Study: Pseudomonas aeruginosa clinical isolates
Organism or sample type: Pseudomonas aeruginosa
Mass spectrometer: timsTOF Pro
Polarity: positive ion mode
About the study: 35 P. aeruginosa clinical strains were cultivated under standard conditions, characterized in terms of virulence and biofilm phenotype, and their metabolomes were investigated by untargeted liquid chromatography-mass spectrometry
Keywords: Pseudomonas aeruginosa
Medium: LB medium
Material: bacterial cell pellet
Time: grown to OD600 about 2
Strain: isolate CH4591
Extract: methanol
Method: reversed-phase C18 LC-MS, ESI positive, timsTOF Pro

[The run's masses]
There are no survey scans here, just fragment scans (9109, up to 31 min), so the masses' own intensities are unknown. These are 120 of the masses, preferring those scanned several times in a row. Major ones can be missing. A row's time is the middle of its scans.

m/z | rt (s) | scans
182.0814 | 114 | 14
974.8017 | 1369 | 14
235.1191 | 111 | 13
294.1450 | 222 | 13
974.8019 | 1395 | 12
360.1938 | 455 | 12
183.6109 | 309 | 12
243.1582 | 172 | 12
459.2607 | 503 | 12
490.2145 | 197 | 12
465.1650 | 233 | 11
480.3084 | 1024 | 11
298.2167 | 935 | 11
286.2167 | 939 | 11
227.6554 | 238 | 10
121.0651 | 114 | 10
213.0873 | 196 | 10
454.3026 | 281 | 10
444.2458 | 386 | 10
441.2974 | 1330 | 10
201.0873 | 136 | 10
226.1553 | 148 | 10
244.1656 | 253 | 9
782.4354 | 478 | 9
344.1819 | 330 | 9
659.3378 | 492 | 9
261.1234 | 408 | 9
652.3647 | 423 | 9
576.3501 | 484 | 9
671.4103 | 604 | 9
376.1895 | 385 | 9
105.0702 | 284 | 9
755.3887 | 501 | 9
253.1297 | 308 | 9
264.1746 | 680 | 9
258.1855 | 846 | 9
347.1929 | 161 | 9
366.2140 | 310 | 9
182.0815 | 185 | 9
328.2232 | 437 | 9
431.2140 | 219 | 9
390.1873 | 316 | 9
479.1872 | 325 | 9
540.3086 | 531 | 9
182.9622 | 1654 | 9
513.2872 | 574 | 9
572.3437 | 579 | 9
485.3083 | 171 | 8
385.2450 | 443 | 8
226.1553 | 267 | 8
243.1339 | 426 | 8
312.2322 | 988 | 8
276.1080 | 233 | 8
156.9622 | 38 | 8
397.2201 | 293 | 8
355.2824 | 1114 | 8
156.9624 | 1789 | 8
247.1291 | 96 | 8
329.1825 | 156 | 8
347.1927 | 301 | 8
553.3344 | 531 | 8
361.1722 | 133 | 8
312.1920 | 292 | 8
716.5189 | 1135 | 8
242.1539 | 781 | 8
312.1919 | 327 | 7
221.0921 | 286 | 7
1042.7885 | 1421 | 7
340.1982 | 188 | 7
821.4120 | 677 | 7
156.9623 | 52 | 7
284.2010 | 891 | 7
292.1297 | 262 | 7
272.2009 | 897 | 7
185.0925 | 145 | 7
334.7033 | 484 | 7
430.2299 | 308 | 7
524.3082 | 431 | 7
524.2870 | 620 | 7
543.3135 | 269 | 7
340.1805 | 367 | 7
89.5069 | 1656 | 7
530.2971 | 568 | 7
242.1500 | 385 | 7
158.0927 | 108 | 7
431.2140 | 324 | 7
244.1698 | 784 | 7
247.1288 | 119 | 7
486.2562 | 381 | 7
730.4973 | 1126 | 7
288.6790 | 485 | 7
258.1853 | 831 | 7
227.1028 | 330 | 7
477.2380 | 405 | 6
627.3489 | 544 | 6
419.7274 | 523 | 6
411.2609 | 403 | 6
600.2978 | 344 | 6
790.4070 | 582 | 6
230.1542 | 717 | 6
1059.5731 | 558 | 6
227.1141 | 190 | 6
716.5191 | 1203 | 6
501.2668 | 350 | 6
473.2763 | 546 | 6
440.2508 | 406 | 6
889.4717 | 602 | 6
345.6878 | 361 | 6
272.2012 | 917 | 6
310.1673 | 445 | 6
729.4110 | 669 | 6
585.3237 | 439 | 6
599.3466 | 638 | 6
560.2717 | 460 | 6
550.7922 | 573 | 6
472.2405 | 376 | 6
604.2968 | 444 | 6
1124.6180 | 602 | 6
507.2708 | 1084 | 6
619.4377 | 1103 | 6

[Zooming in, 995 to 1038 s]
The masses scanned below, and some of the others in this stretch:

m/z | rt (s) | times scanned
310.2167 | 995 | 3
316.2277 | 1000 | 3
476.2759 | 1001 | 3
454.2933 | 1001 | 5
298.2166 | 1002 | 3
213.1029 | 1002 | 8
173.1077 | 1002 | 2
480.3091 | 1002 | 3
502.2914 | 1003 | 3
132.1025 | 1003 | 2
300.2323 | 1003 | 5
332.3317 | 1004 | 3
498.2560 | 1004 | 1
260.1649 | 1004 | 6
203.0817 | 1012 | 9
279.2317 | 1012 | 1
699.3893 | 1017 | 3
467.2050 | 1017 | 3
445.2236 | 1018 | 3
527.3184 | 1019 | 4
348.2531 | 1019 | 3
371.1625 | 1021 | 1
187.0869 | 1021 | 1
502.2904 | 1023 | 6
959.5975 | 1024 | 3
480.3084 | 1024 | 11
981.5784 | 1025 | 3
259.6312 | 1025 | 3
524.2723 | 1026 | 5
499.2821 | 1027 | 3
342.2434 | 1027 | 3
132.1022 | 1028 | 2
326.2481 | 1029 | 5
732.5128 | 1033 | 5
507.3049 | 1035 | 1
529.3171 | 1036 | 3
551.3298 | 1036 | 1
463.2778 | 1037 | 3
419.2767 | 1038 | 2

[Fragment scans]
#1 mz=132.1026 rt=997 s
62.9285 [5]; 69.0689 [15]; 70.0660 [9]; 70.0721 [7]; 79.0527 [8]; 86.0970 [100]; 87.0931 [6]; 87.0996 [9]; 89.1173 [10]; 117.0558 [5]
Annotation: Ion C6H14NO2+, likely [M+H]+ of C6H13NO2; structure open. A better scan would help confirm this. Estimated probability 0.84.
Peaks:
70.0660 C4H8N+ (C2H6O2 lost)
86.0970 C5H12N+ (CH2O2 lost)

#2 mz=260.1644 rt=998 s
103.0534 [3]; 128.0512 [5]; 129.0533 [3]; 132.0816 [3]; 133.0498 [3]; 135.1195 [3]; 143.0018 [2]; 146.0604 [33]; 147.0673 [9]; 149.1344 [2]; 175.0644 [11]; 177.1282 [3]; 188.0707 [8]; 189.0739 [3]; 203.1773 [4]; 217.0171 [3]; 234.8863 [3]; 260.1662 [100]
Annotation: Likely 2-heptyl-3-hydroxy-4(1H)-Quinolone, CCCCCCCc1nc2ccccc2c(O)c1O or a close isomer (C16H21NO2, [M+H]+). A better scan would help confirm this. Estimated probability 0.71.
Peaks:
132.0816 C9H10N+ (C7H12O2 lost)
146.0604 C9H8NO+ (C7H14O lost)
147.0673 C9H9NO+•
177.1282 C12H17O+ (C4H5NO lost)
188.0707 C11H10NO2+ (C5H12 lost)
260.1662 precursor
Ranked candidates for C16H21NO2 [M+H]+:
47% 2-heptyl-3-hydroxy-4(1H)-Quinolone, CCCCCCCc1nc2ccccc2c(O)c1O
53% something else

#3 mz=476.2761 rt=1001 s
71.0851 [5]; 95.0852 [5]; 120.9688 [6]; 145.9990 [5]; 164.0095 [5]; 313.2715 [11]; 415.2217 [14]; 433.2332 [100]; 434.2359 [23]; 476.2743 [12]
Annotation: A weak lead: LPE 16:0, C21H44NO7P, [M+Na]+. Estimated probability 0.59.
Peaks:
71.0851 C5H11+
95.0852 C7H11+
120.9688 C2H2O4P+
145.9990 C2H6NNaO3P+
164.0095 C2H8NNaO4P+
415.2217 C19H37NaO6P+ (C2H7NO lost)
433.2332 C19H39NaO7P+ (C2H5N lost)
476.2743 precursor

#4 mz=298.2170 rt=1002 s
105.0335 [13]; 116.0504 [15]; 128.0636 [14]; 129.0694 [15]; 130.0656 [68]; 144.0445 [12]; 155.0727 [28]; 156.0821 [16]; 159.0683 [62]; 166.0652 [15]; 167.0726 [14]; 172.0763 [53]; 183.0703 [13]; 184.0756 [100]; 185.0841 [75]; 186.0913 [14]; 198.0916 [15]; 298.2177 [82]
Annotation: Precursor ion composition C20H28NO+; no structure assigned.
Peaks:
105.0335 C7H5O+ (C13H23N lost)
116.0504 C8H6N+ (C12H22O lost)
129.0694 C10H9+ (C10H19NO lost)
130.0656 C9H8N+ (C11H20O lost)
144.0445 C9H6NO+ (C11H22 lost)
155.0727 C11H9N+•
159.0683 C10H9NO+•
167.0726 C12H9N+•
172.0763 C11H10NO+ (C9H18 lost)
184.0756 C12H10NO+ (C8H18 lost)
185.0841 C12H11NO+•
186.0913 C12H12NO+ (C8H16 lost)
198.0916 C13H12NO+ (C7H16 lost)
298.2177 precursor

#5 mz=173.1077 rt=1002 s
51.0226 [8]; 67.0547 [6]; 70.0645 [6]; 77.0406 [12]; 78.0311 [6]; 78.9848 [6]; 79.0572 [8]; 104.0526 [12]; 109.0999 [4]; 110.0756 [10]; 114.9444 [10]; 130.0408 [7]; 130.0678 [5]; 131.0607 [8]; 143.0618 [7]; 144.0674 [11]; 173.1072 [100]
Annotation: Best ion formula, uncertain: C11H13N2+.

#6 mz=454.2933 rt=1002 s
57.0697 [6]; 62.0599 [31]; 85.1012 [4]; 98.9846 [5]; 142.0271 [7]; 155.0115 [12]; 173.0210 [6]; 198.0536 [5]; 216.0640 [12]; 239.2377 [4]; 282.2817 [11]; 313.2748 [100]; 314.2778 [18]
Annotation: Appears at about the same time as scan 3, and together they fit one molecule, C21H44NO7P, as [M+Na]+ there and [M+H]+ here. lysophosphatidylethanolamine; LPE 16:0; C21H44NO7P; [M+H]+.
Peaks:
57.0697 C4H9+
62.0599 C2H8NO+
85.1012 C6H13+
98.9846 H4O4P+
142.0271 C2H9NO4P+
155.0115 C3H8O5P+
173.0210 C3H10O6P+
198.0536 C5H13NO5P+
216.0640 C5H15NO6P+
239.2377 C16H31O+
313.2748 C19H37O3+ (C2H8NO4P lost)

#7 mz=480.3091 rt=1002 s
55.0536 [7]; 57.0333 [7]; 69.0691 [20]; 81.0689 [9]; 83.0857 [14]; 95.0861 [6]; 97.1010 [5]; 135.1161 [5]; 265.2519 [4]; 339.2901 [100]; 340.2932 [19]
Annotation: lysophosphatidylethanolamine; LPE 18:1; C23H46NO7P; [M+H]+. The chain is known only by its carbons and double bonds.
Peaks:
55.0536 C4H7+
57.0333 C3H5O+
69.0691 C5H9+
83.0857 C6H11+
95.0861 C7H11+
97.1010 C7H13+
135.1161 C10H15+
265.2519 C18H33O+
339.2901 C21H39O3+ (C2H8NO4P lost)

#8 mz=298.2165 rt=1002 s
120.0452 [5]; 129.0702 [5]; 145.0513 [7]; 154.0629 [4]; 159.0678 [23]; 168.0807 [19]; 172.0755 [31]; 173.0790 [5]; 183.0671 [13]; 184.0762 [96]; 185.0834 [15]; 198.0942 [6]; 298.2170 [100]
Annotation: Tentative formulas, best first: C20H28NO+ 0.89. If right, neutral C20H27NO, [M+H]+. If C20H28NO+: assigned ions: 184.0762 C12H10NO+, 172.0755 C11H10NO+, 168.0807 C12H10N+, 129.0702 C10H9+, 120.0452 C7H6NO+.

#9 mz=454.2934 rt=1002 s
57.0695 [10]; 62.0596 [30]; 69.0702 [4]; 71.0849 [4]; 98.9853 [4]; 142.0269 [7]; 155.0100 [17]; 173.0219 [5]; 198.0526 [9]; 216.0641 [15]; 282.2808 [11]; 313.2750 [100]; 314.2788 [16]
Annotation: Comes out with scan 3, and the two masses fit one molecule, C21H44NO7P, as [M+Na]+ there and [M+H]+ here. LPE 16:0, C21H44NO7P, [M+H]+; lysophosphatidylethanolamine by its class-specific fragments. Branching and the place of the chain on the backbone are not determined.
Peaks:
57.0695 C4H9+
62.0596 C2H8NO+
69.0702 C5H9+
71.0849 C5H11+
98.9853 H4O4P+
142.0269 C2H9NO4P+
155.0100 C3H8O5P+
173.0219 C3H10O6P+
198.0526 C5H13NO5P+
216.0641 C5H15NO6P+
282.2808 C18H36NO+ (C3H9O6P lost)
313.2750 C19H37O3+ (C2H8NO4P lost)

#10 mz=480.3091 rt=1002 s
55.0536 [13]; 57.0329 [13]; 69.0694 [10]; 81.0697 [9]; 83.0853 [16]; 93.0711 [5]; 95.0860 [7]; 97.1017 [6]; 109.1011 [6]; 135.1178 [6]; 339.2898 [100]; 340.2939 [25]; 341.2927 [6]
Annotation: Lipid: LPE 18:1 (C23H46NO7P, [M+H]+).
Peaks:
55.0536 C4H7+
57.0329 C3H5O+
69.0694 C5H9+
81.0697 C6H9+
83.0853 C6H11+
95.0860 C7H11+
97.1017 C7H13+
109.1011 C8H13+
135.1178 C10H15+
339.2898 C21H39O3+ (C2H8NO4P lost)

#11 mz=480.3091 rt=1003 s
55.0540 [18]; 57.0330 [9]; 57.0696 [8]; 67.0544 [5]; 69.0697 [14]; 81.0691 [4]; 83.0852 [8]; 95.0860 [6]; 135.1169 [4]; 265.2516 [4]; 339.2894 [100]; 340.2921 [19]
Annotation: LPE 18:1, C23H46NO7P, [M+H]+; lysophosphatidylethanolamine by its class-specific fragments. Double-bond position and branching are not determined.
Peaks:
55.0540 C4H7+
57.0330 C3H5O+
57.0696 C4H9+
67.0544 C5H7+
69.0697 C5H9+
81.0691 C6H9+
83.0852 C6H11+
95.0860 C7H11+
135.1169 C10H15+
339.2894 C21H39O3+ (C2H8NO4P lost)

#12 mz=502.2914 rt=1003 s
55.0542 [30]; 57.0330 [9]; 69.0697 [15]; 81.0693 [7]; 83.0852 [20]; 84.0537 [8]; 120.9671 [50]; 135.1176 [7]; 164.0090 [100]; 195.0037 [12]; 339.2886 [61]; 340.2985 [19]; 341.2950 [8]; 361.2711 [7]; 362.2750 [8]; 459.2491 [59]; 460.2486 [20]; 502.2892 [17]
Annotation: Elutes with scan 7, and the two masses fit one molecule, C23H46NO7P, as [M+H]+ there and [M+Na]+ here. That would make the ion C23H46NNaO7P+.
Peaks:
55.0542 C4H7+
57.0330 C3H5O+
69.0697 C5H9+
81.0693 C6H9+
83.0852 C6H11+
135.1176 C10H15+
164.0090 C2H8NNaO4P+
195.0037 C3H9NaO6P+
361.2711 C21H38NaO3+ (C2H8NO4P lost)
459.2491 C21H41NaO7P+ (C2H5N lost)
502.2892 precursor

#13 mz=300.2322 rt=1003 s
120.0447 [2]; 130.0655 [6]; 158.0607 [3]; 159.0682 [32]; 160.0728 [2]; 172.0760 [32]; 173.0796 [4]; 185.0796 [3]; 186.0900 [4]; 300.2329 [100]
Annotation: [M+H]+ of C20H29NO; a weak lead is 2-Undecyl-4(1H)-quinolinone, CCCCCCCCCCCc1cc(=O)c2ccccc2[nH]1 or something close to it. Estimated probability 0.58.
Peaks:
120.0447 C7H6NO+ (C13H24 lost)
130.0655 C9H8N+ (C11H22O lost)
158.0607 C10H8NO+ (C10H22 lost)
159.0682 C10H9NO+•
172.0760 C11H10NO+ (C9H20 lost)
300.2329 precursor

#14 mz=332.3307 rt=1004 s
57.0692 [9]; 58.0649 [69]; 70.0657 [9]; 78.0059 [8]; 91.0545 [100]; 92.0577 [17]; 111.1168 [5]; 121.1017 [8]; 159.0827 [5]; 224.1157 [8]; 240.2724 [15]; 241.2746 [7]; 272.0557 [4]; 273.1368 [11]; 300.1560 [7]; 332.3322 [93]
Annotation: Likely Benzyl-dimethyl-tetradecylammonium, CCCCCCCCCCCCCC[N+](C)(C)Cc1ccccc1 or a close isomer (C23H42N, [M]+). Estimated probability 0.88. Class: Benzene and substituted derivatives. A better scan would help confirm this.
Peaks:
57.0692 C4H9+
58.0649 C3H8N+
70.0657 C4H8N+
91.0545 C7H7+
111.1168 C8H15+
121.1017 C9H13+
332.3322 precursor

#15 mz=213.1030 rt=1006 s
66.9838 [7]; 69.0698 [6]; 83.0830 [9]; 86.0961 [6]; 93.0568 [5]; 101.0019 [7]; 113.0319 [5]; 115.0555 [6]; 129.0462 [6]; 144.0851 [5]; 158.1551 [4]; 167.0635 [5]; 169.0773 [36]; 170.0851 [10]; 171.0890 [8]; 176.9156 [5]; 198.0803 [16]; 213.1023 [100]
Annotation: Best ion formula, uncertain: C13H13N2O+.

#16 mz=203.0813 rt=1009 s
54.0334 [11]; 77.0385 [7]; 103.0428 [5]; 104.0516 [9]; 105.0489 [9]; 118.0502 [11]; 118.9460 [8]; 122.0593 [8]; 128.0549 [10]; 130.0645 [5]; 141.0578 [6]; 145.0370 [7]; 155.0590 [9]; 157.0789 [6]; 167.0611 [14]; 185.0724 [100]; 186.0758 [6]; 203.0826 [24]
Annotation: [M+H]+ of C11H10N2O2, probably Vasicinone, O=c1c2ccccc2nc2n1CCC2O.

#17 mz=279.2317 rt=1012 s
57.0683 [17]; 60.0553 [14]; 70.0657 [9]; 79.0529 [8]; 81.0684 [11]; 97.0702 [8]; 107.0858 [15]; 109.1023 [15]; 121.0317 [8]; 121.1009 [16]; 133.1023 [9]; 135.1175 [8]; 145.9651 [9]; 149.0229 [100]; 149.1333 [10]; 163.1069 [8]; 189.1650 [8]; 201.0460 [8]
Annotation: Best ion formula, uncertain: C18H31O2+. Much of the strong signal is not assigned to this ion.

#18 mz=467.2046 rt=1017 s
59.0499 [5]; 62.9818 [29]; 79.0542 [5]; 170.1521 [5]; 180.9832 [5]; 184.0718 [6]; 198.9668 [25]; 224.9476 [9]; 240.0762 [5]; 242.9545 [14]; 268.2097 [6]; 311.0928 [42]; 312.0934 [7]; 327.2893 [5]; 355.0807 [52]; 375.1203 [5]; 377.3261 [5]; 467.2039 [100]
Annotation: Best ion formula, uncertain: C25H32NaO7+. Estimated probability 0.83.
Peaks:
59.0499 C3H7O+
79.0542 C6H7+
311.0928 C18H15O5+
355.0807 C17H16NaO7+ (C8H16 lost)
467.2039 precursor

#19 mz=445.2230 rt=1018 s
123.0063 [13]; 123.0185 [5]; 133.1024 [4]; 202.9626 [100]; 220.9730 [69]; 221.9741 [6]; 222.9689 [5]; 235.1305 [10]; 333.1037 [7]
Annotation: [M+Na]+ of C20H38O7S, probably Docusate, CCCCC(CC)COC(=O)CC(C(=O)OCC(CC)CCCC)S(=O)(=O)O. Estimated probability 0.87. Class: Fatty Acyls.
Peaks:
123.0063 C4H4NaO3+
133.1024 C10H13+
202.9626 C4H4NaO6S+
220.9730 C4H6NaO7S+
235.1305 C12H20NaO3+
Ranked candidates for C20H38O7S [M+Na]+:
87% Docusate, CCCCC(CC)COC(=O)CC(C(=O)OCC(CC)CCCC)S(=O)(=O)O
13% something else

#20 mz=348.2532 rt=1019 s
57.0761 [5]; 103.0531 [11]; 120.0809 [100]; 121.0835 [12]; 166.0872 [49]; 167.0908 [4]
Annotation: C21H33NO3, seen as [M+H]+. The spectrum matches N-Dodecanoylphenylalanine, CCCCCCCCCCCC(=O)NC(Cc1ccccc1)C(=O)O (MSI level 2). Branching and double-bond position are not determined by this spectrum.
Peaks:
120.0809 C8H10N+
166.0872 C9H12NO2+ (C12H22O lost)

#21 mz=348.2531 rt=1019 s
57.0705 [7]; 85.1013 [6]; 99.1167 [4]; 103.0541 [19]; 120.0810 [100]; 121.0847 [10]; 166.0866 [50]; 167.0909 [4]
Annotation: C21H33NO3, [M+H]+: N-Dodecanoylphenylalanine or an isomer (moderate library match). CCCCCCCCCCCC(=O)NC(Cc1ccccc1)C(=O)O Chain, branch and double-bond positions are not determined.
Peaks:
103.0541 C8H7+
120.0810 C8H10N+
166.0866 C9H12NO2+ (C12H22O lost)

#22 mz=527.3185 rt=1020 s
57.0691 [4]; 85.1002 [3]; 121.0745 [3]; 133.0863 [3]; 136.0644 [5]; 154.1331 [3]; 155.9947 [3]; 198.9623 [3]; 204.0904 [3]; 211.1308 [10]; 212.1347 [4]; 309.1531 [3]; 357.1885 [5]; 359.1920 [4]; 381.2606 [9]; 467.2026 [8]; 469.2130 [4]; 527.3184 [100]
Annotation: Best ion formula, uncertain: C26H48NaO9+. A better scan would help confirm this.

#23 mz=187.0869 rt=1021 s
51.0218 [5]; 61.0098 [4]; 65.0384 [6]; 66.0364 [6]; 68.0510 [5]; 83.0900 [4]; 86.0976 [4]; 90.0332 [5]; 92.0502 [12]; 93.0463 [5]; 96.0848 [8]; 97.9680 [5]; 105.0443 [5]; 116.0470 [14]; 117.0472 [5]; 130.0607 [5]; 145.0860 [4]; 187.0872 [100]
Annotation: Best ion formula, uncertain: C11H11N2O+.

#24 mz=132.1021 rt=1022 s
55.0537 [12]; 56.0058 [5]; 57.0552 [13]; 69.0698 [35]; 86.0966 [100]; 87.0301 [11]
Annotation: [M+H]+ of C6H13NO2; a weak lead is Isoleucine, CCC(C)C(N)C(=O)O or something close to it. Estimated probability 0.50.
Peaks:
55.0537 C4H7+ (C2H7NO2 lost)
69.0698 C5H9+ (CH5NO2 lost)
86.0966 C5H12N+ (CH2O2 lost)
Ranked candidates for C6H13NO2 [M+H]+:
36% Isoleucine, CCC(C)C(N)C(=O)O
64% something else

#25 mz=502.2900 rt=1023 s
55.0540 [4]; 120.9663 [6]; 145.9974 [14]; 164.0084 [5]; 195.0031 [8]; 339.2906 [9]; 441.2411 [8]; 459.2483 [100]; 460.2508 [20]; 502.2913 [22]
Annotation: Composition C23H46NNaO7P+; not identified further. Estimated probability 1.00. Class: Glycerophospholipids.
Peaks:
55.0540 C4H7+
145.9974 C2H6NNaO3P+
164.0084 C2H8NNaO4P+
195.0031 C3H9NaO6P+
339.2906 C21H39O3+ (C2H7NNaO4P lost)
459.2483 C21H41NaO7P+ (C2H5N lost)
502.2913 precursor

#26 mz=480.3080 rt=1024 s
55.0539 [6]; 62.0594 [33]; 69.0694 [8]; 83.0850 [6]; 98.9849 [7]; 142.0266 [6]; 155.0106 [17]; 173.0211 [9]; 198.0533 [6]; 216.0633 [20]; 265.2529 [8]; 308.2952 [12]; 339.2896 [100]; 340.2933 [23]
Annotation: LPE 18:1, C23H46NO7P, [M+H]+; lysophosphatidylethanolamine by its class-specific fragments.
Peaks:
55.0539 C4H7+
62.0594 C2H8NO+
69.0694 C5H9+
83.0850 C6H11+
98.9849 H4O4P+
142.0266 C2H9NO4P+
155.0106 C3H8O5P+
173.0211 C3H10O6P+
198.0533 C5H13NO5P+
216.0633 C5H15NO6P+
265.2529 C18H33O+
308.2952 C20H38NO+ (C3H9O6P lost)
339.2896 C21H39O3+ (C2H8NO4P lost)

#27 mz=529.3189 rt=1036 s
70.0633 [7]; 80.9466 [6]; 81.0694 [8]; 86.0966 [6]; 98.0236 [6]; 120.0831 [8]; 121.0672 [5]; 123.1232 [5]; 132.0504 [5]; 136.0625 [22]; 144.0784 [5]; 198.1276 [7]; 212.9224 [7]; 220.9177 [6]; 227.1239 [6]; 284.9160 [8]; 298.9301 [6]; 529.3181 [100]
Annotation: Fragments with one fitting formula: 98.0236 C4H4NO2+, 86.0966 C5H12N+, 81.0694 C6H9+. Commonly read as 86.0966 (leucine or isoleucine immonium), though other structures fit.

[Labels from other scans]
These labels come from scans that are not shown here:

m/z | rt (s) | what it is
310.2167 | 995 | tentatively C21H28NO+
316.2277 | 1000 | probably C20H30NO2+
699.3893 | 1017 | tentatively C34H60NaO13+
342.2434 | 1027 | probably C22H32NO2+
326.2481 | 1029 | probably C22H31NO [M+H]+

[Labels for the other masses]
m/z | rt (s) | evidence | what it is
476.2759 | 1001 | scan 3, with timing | probably [M+Na]+ of the molecule that gives 454.2933 (LPE 16:0)
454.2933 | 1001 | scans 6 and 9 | LPE 16:0, C21H44NO7P [M+H]+
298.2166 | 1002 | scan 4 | C20H28NO+
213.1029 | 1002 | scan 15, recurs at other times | tentatively C13H13N2O+ (perhaps background, or a peak's tail)
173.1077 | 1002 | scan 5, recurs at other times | tentatively C11H13N2+ (perhaps background, or a peak's tail)
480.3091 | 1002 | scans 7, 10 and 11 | LPE 18:1, C23H46NO7P [M+H]+
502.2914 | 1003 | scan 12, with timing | probably [M+Na]+ of the molecule that gives 480.3091 (LPE 18:1)
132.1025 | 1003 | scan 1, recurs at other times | probably C6H13NO2 [M+H]+ (perhaps background, or a peak's tail)
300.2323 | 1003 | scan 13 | tentatively 2-Undecyl-4(1H)-quinolinone or an isomer, C20H29NO [M+H]+
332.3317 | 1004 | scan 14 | likely Benzyl-dimethyl-tetradecylammonium or an isomer, C23H42N [M]+, usually a lab contaminant
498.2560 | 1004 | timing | probably [M+2Na-H]+ of the molecule that gives 454.2933 (LPE 16:0)
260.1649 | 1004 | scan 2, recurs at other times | likely 2-heptyl-3-hydroxy-4(1H)-Quinolone or an isomer, C16H21NO2 [M+H]+ (perhaps background, or a peak's tail)
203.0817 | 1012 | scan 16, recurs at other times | likely Vasicinone, C11H10N2O2 [M+H]+ (perhaps background, or a peak's tail)
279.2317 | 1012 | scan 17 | tentatively C18H31O2+ (the spectrum may be mixed)
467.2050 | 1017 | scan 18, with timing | tentatively C25H32NaO7+, though it may just be [M+2Na-H]+ of the molecule that gives 445.2236 (likely Docusate), usually a lab contaminant
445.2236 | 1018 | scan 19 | likely Docusate, C20H38O7S [M+Na]+, usually a lab contaminant
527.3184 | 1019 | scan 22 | tentatively C26H48NaO9+
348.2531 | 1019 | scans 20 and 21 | putatively N-Dodecanoylphenylalanine or an isomer, C21H33NO3 [M+H]+
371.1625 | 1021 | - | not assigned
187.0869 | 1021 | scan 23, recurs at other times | tentatively C11H11N2O+ (perhaps background, or a peak's tail)
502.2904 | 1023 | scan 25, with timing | probably [M+Na]+ of the molecule that gives 480.3084 (LPE 18:1)
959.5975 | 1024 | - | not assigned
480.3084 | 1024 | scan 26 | LPE 18:1, C23H46NO7P [M+H]+
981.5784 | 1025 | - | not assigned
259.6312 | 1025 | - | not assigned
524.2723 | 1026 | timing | probably [M+2Na-H]+ of the molecule that gives 480.3084 (LPE 18:1)
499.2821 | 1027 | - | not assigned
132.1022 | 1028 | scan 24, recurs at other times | tentatively Isoleucine or an isomer, C6H13NO2 [M+H]+ (perhaps background, or a peak's tail)
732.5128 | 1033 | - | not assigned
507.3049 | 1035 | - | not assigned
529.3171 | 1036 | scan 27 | not assigned
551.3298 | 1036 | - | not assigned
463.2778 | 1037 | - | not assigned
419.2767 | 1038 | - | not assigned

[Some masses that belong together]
- At 1001 s, 3 masses probably come from one molecule, LPE 16:0 (C21H44NO7P): 454.2933 [M+H]+, 476.2759 [M+Na]+ and 498.2560 [M+2Na-H]+.
- At 1002 s, 2 masses probably come from one molecule, LPE 18:1 (C23H46NO7P): 480.3091 [M+H]+ and 502.2914 [M+Na]+.
- At 1024 s, 3 masses probably come from one molecule, LPE 18:1 (C23H46NO7P): 480.3084 [M+H]+, 502.2904 [M+Na]+ and 524.2723 [M+2Na-H]+.